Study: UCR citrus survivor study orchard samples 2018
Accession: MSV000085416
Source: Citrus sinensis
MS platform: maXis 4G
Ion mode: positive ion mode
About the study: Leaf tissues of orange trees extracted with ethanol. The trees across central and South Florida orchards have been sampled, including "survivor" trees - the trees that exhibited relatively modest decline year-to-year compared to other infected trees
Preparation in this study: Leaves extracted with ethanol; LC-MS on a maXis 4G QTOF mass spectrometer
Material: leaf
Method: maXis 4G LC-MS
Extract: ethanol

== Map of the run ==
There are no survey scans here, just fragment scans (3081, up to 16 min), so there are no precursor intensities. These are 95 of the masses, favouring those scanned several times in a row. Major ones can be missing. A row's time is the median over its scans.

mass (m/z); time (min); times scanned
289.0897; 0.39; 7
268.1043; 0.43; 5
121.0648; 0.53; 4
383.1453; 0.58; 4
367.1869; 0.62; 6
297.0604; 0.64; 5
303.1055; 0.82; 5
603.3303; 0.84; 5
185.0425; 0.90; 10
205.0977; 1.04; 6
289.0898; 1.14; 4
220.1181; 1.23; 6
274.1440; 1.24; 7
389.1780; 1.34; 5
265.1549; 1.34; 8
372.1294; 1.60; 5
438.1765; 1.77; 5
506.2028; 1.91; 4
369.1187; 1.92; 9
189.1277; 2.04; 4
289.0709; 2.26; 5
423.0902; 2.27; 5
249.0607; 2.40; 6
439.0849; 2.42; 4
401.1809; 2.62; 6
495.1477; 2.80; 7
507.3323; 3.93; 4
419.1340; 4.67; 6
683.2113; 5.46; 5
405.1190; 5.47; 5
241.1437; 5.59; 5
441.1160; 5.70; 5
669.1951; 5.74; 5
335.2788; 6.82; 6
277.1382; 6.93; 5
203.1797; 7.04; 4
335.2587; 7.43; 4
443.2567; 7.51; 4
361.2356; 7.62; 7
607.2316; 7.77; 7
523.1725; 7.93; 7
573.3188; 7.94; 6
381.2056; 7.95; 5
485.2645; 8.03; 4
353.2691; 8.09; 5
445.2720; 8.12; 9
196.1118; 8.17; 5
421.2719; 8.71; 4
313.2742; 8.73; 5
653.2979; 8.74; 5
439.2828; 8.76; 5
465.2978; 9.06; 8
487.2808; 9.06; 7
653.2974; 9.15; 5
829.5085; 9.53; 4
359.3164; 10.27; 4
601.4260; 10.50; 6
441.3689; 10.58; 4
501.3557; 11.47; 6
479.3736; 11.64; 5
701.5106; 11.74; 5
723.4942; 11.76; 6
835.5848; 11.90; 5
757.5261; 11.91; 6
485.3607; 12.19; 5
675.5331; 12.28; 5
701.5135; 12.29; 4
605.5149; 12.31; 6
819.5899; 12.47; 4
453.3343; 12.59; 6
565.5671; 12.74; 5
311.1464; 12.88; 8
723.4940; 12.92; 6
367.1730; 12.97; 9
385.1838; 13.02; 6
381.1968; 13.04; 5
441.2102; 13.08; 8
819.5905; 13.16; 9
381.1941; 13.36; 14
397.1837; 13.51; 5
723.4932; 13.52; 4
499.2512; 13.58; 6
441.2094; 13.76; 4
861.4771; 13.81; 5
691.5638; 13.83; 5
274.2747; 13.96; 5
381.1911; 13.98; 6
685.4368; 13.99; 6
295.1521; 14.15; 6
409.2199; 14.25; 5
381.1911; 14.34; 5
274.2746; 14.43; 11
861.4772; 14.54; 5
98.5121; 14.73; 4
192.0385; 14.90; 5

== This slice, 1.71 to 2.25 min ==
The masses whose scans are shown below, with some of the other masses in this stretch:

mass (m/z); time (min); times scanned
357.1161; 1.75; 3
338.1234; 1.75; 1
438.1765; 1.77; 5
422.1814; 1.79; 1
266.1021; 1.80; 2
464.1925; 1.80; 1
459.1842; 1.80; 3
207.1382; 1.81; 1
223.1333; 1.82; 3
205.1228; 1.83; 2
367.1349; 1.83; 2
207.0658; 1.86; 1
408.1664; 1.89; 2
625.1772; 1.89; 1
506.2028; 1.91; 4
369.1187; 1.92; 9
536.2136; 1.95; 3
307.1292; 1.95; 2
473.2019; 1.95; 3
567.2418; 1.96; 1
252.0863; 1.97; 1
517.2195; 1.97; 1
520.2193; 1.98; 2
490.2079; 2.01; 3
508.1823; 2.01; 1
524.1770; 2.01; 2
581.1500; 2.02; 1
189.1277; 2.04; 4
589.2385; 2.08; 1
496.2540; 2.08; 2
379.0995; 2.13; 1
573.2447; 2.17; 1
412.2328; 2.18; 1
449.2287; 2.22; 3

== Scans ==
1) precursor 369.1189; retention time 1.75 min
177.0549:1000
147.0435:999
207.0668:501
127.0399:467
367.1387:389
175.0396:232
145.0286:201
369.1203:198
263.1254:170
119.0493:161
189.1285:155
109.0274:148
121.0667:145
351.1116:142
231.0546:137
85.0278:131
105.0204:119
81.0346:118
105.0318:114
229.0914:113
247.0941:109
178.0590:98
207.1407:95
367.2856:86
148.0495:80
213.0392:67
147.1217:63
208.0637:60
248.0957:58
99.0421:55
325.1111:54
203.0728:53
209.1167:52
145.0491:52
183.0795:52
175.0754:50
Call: [M+H]+ of C17H20O9; a weak lead is 3-O-Feruloylquinic acid, COc1cc(C=CC(=O)OC2CC(O)(C(=O)O)CC(O)C2O)ccc1O or something close to it.
Fragment ions: 369.1203 precursor; 213.0392 C9H9O6+; 209.1167 C12H17O3+; 183.0795 C13H11O+; 177.0549 C10H9O3+; 175.0754 C11H11O2+; 175.0396 C10H7O3+; 147.0435 C9H7O2+; 145.0491 C6H9O4+; 145.0286 C9H5O2+; 127.0399 C6H7O3+; 119.0493 C8H7O+; 109.0274 C6H5O2+; 85.0278 C4H5O2+

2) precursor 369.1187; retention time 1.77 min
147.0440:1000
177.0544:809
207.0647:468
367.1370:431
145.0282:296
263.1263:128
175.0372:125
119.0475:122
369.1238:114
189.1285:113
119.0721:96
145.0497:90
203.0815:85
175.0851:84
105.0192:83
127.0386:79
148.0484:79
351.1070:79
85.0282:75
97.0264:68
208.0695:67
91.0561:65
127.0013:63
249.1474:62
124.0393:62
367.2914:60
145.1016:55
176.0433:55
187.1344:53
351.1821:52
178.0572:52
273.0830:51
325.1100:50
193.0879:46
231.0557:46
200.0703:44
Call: [M+H]+ of C17H20O9; a weak lead is 3-O-Feruloylquinic acid, COc1cc(C=CC(=O)OC2CC(O)(C(=O)O)CC(O)C2O)ccc1O or something close to it.
Fragment ions: 351.1070 C17H19O8+ (H2O lost); 207.0647 C11H11O4+; 177.0544 C10H9O3+; 147.0440 C9H7O2+; 145.1016 C11H13+; 145.0497 C6H9O4+; 145.0282 C9H5O2+; 127.0386 C6H7O3+; 85.0282 C4H5O2+

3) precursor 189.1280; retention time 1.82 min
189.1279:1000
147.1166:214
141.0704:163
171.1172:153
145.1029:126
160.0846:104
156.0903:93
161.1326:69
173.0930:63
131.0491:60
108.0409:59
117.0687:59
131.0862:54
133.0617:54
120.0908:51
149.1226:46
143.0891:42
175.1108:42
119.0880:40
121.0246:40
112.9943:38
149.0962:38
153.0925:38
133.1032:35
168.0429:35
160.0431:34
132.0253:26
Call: Tentative composition C13H17O+.

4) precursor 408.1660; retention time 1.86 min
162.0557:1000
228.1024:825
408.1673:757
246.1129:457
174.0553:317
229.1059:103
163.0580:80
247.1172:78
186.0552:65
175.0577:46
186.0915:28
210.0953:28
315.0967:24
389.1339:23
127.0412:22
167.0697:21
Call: C20H26NO8+; most likely C20H25NO8 as [M+H]+. No structure assigned.
Fragment ions: 408.1673 precursor; 246.1129 C14H16NO3+; 228.1024 C14H14NO2+; 186.0552 C11H8NO2+; 174.0553 C10H8NO2+; 162.0557 C9H8NO2+

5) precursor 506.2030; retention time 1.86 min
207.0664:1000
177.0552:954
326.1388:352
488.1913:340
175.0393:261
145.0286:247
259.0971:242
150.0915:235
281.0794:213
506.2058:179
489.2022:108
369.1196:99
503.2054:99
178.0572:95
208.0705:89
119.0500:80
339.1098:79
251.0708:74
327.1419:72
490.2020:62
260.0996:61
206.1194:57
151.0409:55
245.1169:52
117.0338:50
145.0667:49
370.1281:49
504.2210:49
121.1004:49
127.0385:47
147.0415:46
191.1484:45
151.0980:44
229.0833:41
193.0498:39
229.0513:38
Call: C25H32NO10+; most likely C25H31NO10 as [M+H]+. No structure assigned.
Fragment ions: 506.2058 precursor; 488.1913 C25H30NO9+ (H2O lost); 370.1281 C20H20NO6+; 326.1388 C19H20NO4+; 259.0971 C15H15O4+; 251.0708 C16H11O3+; 245.1169 C15H17O3+; 177.0552 C10H9O3+; 175.0393 C10H7O3+; 150.0915 C9H12NO+; 145.0286 C9H5O2+; 127.0385 C6H7O3+; 121.1004 C9H13+; 119.0500 C8H7O+; 117.0338 C8H5O+

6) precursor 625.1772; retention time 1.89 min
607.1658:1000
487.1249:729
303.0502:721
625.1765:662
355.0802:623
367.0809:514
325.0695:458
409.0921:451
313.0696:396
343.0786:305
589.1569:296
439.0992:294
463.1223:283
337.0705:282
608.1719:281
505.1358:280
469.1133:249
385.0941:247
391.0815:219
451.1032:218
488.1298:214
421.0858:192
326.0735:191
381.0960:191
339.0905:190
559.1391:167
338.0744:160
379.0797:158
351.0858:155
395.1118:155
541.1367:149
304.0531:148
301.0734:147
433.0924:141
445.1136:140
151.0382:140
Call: Ion formula C28H33O16+; adduct and structure open.
Fragment ions: 625.1765 precursor; 607.1658 C28H31O15+ (H2O lost); 589.1569 C28H29O14+ (2 H2O lost); 487.1249 C24H23O11+; 463.1223 C22H23O11+; 445.1136 C22H21O10+; 395.1118 C22H19O7+; 381.0960 C21H17O7+; 367.0809 C20H15O7+; 355.0802 C19H15O7+; 351.0858 C20H15O6+; 337.0705 C19H13O6+; 325.0695 C18H13O6+; 313.0696 C17H13O6+; 303.0502 C15H11O7+; 151.0382 C8H7O3+

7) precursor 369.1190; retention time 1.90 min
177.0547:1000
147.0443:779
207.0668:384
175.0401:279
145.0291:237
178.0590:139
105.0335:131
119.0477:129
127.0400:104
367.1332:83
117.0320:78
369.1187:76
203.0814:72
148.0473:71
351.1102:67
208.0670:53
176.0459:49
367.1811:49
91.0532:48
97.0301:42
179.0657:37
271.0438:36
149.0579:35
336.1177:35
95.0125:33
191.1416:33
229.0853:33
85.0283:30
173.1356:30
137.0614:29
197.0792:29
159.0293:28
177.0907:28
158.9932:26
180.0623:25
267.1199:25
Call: C17H21O9+; most likely C17H20O9 as [M+H]+. No structure assigned. A better scan would help confirm this.
Fragment ions: 369.1187 precursor; 177.0547 C10H9O3+; 147.0443 C9H7O2+; 145.0291 C9H5O2+; 105.0335 C7H5O+

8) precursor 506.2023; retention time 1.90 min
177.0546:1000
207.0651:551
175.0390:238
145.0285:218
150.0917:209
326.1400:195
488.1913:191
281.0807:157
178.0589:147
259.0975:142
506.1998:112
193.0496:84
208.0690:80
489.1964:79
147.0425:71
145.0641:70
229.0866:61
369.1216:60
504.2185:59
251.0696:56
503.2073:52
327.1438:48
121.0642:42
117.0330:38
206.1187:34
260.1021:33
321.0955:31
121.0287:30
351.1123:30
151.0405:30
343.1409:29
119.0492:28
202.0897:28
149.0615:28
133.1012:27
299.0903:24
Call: C25H32NO10+; most likely C25H31NO10 as [M+H]+. No structure assigned.
Fragment ions: 506.1998 precursor; 488.1913 C25H30NO9+ (H2O lost); 281.0807 C17H13O4+; 251.0696 C16H11O3+; 229.0866 C14H13O3+; 207.0651 C11H11O4+; 193.0496 C10H9O4+; 177.0546 C10H9O3+; 175.0390 C10H7O3+; 150.0917 C9H12NO+; 145.0641 C10H9O+; 145.0285 C9H5O2+; 121.0642 C8H9O+

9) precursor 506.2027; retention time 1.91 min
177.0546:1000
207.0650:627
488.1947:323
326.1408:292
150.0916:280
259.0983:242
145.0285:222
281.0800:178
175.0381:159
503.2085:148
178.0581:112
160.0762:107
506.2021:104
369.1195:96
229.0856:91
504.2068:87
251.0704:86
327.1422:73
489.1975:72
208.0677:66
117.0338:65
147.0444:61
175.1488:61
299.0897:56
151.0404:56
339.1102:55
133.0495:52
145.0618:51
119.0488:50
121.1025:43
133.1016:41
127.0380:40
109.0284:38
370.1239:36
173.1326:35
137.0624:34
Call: C25H32NO10+; most likely C25H31NO10 as [M+H]+. No structure assigned.
Fragment ions: 506.2021 precursor; 281.0800 C17H13O4+; 259.0983 C18H13NO+•; 251.0704 C16H11O3+; 229.0856 C14H13O3+; 207.0650 C11H11O4+; 177.0546 C10H9O3+; 175.1488 C13H19+; 175.0381 C10H7O3+; 160.0762 C10H10NO+; 150.0916 C9H12NO+; 147.0444 C9H7O2+; 145.0285 C9H5O2+; 133.1016 C10H13+; 133.0495 C5H9O4+; 119.0488 C8H7O+; 117.0338 C8H5O+

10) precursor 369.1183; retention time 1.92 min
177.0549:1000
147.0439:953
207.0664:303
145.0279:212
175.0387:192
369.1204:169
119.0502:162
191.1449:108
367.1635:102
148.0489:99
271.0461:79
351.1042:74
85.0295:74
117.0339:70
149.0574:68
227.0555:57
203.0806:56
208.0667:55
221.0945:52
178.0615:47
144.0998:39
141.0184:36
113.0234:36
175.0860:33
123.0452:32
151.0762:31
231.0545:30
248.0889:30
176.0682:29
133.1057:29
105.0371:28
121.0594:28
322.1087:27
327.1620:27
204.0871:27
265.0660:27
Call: C17H21O9+; most likely C17H20O9 as [M+H]+. No structure assigned. A better scan would help confirm this.
Fragment ions: 369.1204 precursor; 227.0555 C10H11O6+; 177.0549 C10H9O3+; 175.0387 C10H7O3+; 147.0439 C9H7O2+; 145.0279 C9H5O2+; 117.0339 C8H5O+

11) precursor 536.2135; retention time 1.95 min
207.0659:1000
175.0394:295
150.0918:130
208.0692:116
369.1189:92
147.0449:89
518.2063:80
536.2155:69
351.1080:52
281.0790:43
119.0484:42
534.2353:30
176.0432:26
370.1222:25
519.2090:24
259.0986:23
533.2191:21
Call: C26H34NO11+; most likely C26H33NO11 as [M+H]+. No structure assigned. Class: Cinnamic acids and derivatives.
Fragment ions: 536.2155 precursor; 369.1189 C17H21O9+; 351.1080 C17H19O8+; 207.0659 C11H11O4+; 175.0394 C10H7O3+; 150.0918 C9H12NO+; 147.0449 C9H7O2+; 119.0484 C8H7O+
Candidates for C26H33NO11 [M+H]+, with the chance of each: 14% CNCC(O)c1ccc(OC2OC(COC(=O)C=Cc3cc(OC)c(O)c(OC)c3)C(O)C(O)C2O)cc1 (in silico); 86% something else

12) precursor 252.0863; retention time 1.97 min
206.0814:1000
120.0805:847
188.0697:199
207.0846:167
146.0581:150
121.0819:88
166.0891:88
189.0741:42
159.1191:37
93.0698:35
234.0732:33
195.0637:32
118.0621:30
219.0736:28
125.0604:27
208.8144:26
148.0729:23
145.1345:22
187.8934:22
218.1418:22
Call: [M+H]+ of C12H13NO5, probably n-carboxyacetyl-d-phenylalanine, O=C(O)CC(=O)NC(Cc1ccccc1)C(=O)O. Class: Carboxylic acids and derivatives.
Fragment ions: 206.0814 C11H12NO3+ (CH2O2 lost); 188.0697 C11H10NO2+ (CH2O2 + H2O lost); 120.0805 C8H10N+ phenylalanine immonium
Candidates for C12H13NO5 [M+H]+, with the chance of each: 72% n-carboxyacetyl-d-phenylalanine, O=C(O)CC(=O)NC(Cc1ccccc1)C(=O)O; 28% something else

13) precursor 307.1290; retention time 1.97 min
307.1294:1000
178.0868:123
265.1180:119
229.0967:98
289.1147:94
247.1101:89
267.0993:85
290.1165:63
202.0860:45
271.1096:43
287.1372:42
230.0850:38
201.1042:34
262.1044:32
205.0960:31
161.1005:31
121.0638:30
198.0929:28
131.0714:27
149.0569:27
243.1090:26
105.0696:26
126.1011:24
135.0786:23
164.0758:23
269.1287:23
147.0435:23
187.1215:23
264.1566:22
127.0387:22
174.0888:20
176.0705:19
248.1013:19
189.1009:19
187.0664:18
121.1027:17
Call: C15H19N2O5+; most likely C15H18N2O5 as [M+H]+. No structure assigned.

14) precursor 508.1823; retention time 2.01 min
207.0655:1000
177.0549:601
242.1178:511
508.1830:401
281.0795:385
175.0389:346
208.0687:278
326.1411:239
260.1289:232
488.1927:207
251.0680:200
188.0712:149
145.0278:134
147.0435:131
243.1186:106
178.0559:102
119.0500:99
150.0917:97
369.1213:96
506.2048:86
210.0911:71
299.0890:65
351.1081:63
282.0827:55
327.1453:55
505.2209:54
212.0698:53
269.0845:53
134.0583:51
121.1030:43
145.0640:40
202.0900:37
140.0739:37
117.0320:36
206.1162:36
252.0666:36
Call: Tentative composition C24H30NO11+.
Fragment ions: 508.1830 precursor; 351.1081 C17H19O8+; 260.1289 C15H18NO3+; 242.1178 C15H16NO2+; 212.0698 C13H10NO2+; 210.0911 C14H12NO+; 207.0655 C11H11O4+; 188.0712 C11H10NO2+; 177.0549 C10H9O3+; 175.0389 C10H7O3+; 150.0917 C9H12NO+; 147.0435 C9H7O2+; 145.0640 C10H9O+; 145.0278 C9H5O2+; 119.0500 C8H7O+

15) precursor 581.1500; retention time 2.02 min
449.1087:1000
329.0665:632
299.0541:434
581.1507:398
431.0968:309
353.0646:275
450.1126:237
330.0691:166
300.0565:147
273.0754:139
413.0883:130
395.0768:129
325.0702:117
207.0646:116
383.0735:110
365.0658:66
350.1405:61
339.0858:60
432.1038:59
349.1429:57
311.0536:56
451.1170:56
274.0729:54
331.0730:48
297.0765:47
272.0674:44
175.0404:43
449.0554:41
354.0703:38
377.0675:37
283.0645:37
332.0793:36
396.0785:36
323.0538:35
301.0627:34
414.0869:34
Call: [M+H]+ of C26H28O15. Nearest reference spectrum 2''-O-beta-D-Xylopyranosylorientin, C1(CO)OC(c2c(O)cc(O)c3c(=O)cc(-c4ccc(O)c(O)c4)oc23)C(OC2OCC(O)C(O)C2O)C(O)C1O; the fit is partial, so an isomer is as likely.
Fragment ions: 581.1507 precursor; 449.1087 C21H21O11+; 431.0968 C21H19O10+; 353.0646 C19H13O7+; 339.0858 C19H15O6+; 329.0665 C17H13O7+; 325.0702 C18H13O6+; 299.0541 C16H11O6+

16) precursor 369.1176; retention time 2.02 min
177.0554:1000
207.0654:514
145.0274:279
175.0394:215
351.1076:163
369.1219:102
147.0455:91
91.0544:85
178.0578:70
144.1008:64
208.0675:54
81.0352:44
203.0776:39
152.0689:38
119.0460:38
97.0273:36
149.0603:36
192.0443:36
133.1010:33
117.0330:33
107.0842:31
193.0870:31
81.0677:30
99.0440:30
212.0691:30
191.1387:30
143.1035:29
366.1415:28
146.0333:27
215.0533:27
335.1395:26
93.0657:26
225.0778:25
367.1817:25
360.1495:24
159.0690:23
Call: C17H21O9+; most likely C17H20O9 as [M+H]+. No structure assigned. A better scan would help confirm this.
Fragment ions: 369.1219 precursor; 351.1076 C17H19O8+ (H2O lost); 207.0654 C11H11O4+; 177.0554 C10H9O3+; 175.0394 C10H7O3+; 145.0274 C9H5O2+; 91.0544 C7H7+

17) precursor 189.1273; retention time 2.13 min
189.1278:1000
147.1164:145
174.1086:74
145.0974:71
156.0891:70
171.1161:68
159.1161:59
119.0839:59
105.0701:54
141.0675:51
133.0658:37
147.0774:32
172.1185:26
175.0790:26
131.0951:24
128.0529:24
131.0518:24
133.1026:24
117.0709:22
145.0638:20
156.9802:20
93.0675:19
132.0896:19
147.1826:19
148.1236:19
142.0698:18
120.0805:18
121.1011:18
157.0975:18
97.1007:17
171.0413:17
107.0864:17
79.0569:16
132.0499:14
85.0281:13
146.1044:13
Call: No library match. No confident formula. Precursor loses H2O to 171.1161, CH2O to 159.1161, C2H2O to 147.1164. Low-mass fragments fit 159.1161 C12H15+, 147.1164 C11H15+, 121.1011 C9H13+, 120.0805 C8H10N+, 105.0701 C8H9+, 97.1007 C7H13+.

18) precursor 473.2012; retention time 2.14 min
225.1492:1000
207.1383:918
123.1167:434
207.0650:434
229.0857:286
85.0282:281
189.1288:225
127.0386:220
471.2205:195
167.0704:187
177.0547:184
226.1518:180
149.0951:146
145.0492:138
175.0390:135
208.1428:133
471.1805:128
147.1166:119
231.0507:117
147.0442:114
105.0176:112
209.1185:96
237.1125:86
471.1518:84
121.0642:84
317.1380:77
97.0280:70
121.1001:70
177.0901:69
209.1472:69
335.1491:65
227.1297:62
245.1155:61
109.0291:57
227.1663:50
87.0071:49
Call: C22H33O11+; most likely C22H32O11 as [M+H]+. No structure assigned.
Fragment ions: 335.1491 C18H23O6+; 237.1125 C13H17O4+; 231.0507 C9H11O7+; 229.0857 C14H13O3+; 225.1492 C13H21O3+; 207.1383 C13H19O2+; 207.0650 C11H11O4+; 177.0901 C11H13O2+; 177.0547 C10H9O3+; 175.0390 C10H7O3+; 167.0704 C9H11O3+; 149.0951 C10H13O+; 147.1166 C11H15+; 147.0442 C9H7O2+; 145.0492 C6H9O4+; 127.0386 C6H7O3+; 123.1167 C9H15+; 121.0642 C8H9O+; 109.0291 C6H5O2+; 105.0176 C3H5O4+; 97.0280 C5H5O2+; 87.0071 C3H3O3+; 85.0282 C4H5O2+

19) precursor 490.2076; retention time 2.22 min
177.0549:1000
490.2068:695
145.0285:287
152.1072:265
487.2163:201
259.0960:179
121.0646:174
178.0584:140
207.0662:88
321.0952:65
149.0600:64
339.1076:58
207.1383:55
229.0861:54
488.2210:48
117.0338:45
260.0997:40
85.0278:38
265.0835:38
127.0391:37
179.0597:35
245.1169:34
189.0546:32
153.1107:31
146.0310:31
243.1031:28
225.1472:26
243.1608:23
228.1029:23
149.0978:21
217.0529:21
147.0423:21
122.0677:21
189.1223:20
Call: C25H32NO9+; most likely C25H31NO9 as [M+H]+. No structure assigned.
Fragment ions: 490.2068 precursor; 339.1076 C16H19O8+; 259.0960 C15H15O4+; 229.0861 C14H13O3+; 207.1383 C13H19O2+; 177.0549 C10H9O3+; 152.1072 C9H14NO+; 149.0600 C9H9O2+; 145.0285 C9H5O2+; 121.0646 C8H9O+; 117.0338 C8H5O+
Candidates for C25H31NO9 [M+H]+, with the chance of each: 18% CNCCc1ccc(OC2OC(COC(=O)C=Cc3ccc(O)c(OC)c3)C(O)C(O)C2O)cc1 (in silico); 82% something else

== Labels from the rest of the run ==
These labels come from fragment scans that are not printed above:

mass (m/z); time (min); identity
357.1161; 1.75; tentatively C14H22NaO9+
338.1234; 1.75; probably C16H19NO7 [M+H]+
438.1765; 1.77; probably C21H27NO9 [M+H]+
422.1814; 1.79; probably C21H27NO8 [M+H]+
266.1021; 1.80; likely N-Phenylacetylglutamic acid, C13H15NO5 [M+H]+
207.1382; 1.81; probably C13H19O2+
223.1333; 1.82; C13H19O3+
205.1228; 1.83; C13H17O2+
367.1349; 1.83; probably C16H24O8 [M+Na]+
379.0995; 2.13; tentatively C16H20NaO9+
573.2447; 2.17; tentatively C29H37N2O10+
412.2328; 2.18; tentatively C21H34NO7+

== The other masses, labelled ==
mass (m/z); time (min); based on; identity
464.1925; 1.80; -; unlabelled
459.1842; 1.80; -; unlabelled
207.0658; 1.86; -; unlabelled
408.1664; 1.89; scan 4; probably C20H25NO8 [M+H]+
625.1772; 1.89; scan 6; C28H33O16+
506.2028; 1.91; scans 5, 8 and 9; probably C25H31NO10 [M+H]+
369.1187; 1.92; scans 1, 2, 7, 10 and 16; tentatively 3-O-Feruloylquinic acid or an isomer, C17H20O9 [M+H]+
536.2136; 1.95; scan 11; probably C26H33NO11 [M+H]+
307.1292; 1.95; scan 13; probably C15H18N2O5 [M+H]+
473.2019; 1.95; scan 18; probably C22H32O11 [M+H]+
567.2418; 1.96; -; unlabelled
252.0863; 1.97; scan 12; likely n-carboxyacetyl-d-phenylalanine, C12H13NO5 [M+H]+
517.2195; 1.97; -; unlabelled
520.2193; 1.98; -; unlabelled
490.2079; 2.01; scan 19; probably C25H31NO9 [M+H]+
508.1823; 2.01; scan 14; tentatively C24H30NO11+
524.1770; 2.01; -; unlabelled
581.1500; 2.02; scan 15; tentatively 2''-O-beta-D-Xylopyranosylorientin or an isomer, C26H28O15 [M+H]+
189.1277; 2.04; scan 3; tentatively C13H17O+
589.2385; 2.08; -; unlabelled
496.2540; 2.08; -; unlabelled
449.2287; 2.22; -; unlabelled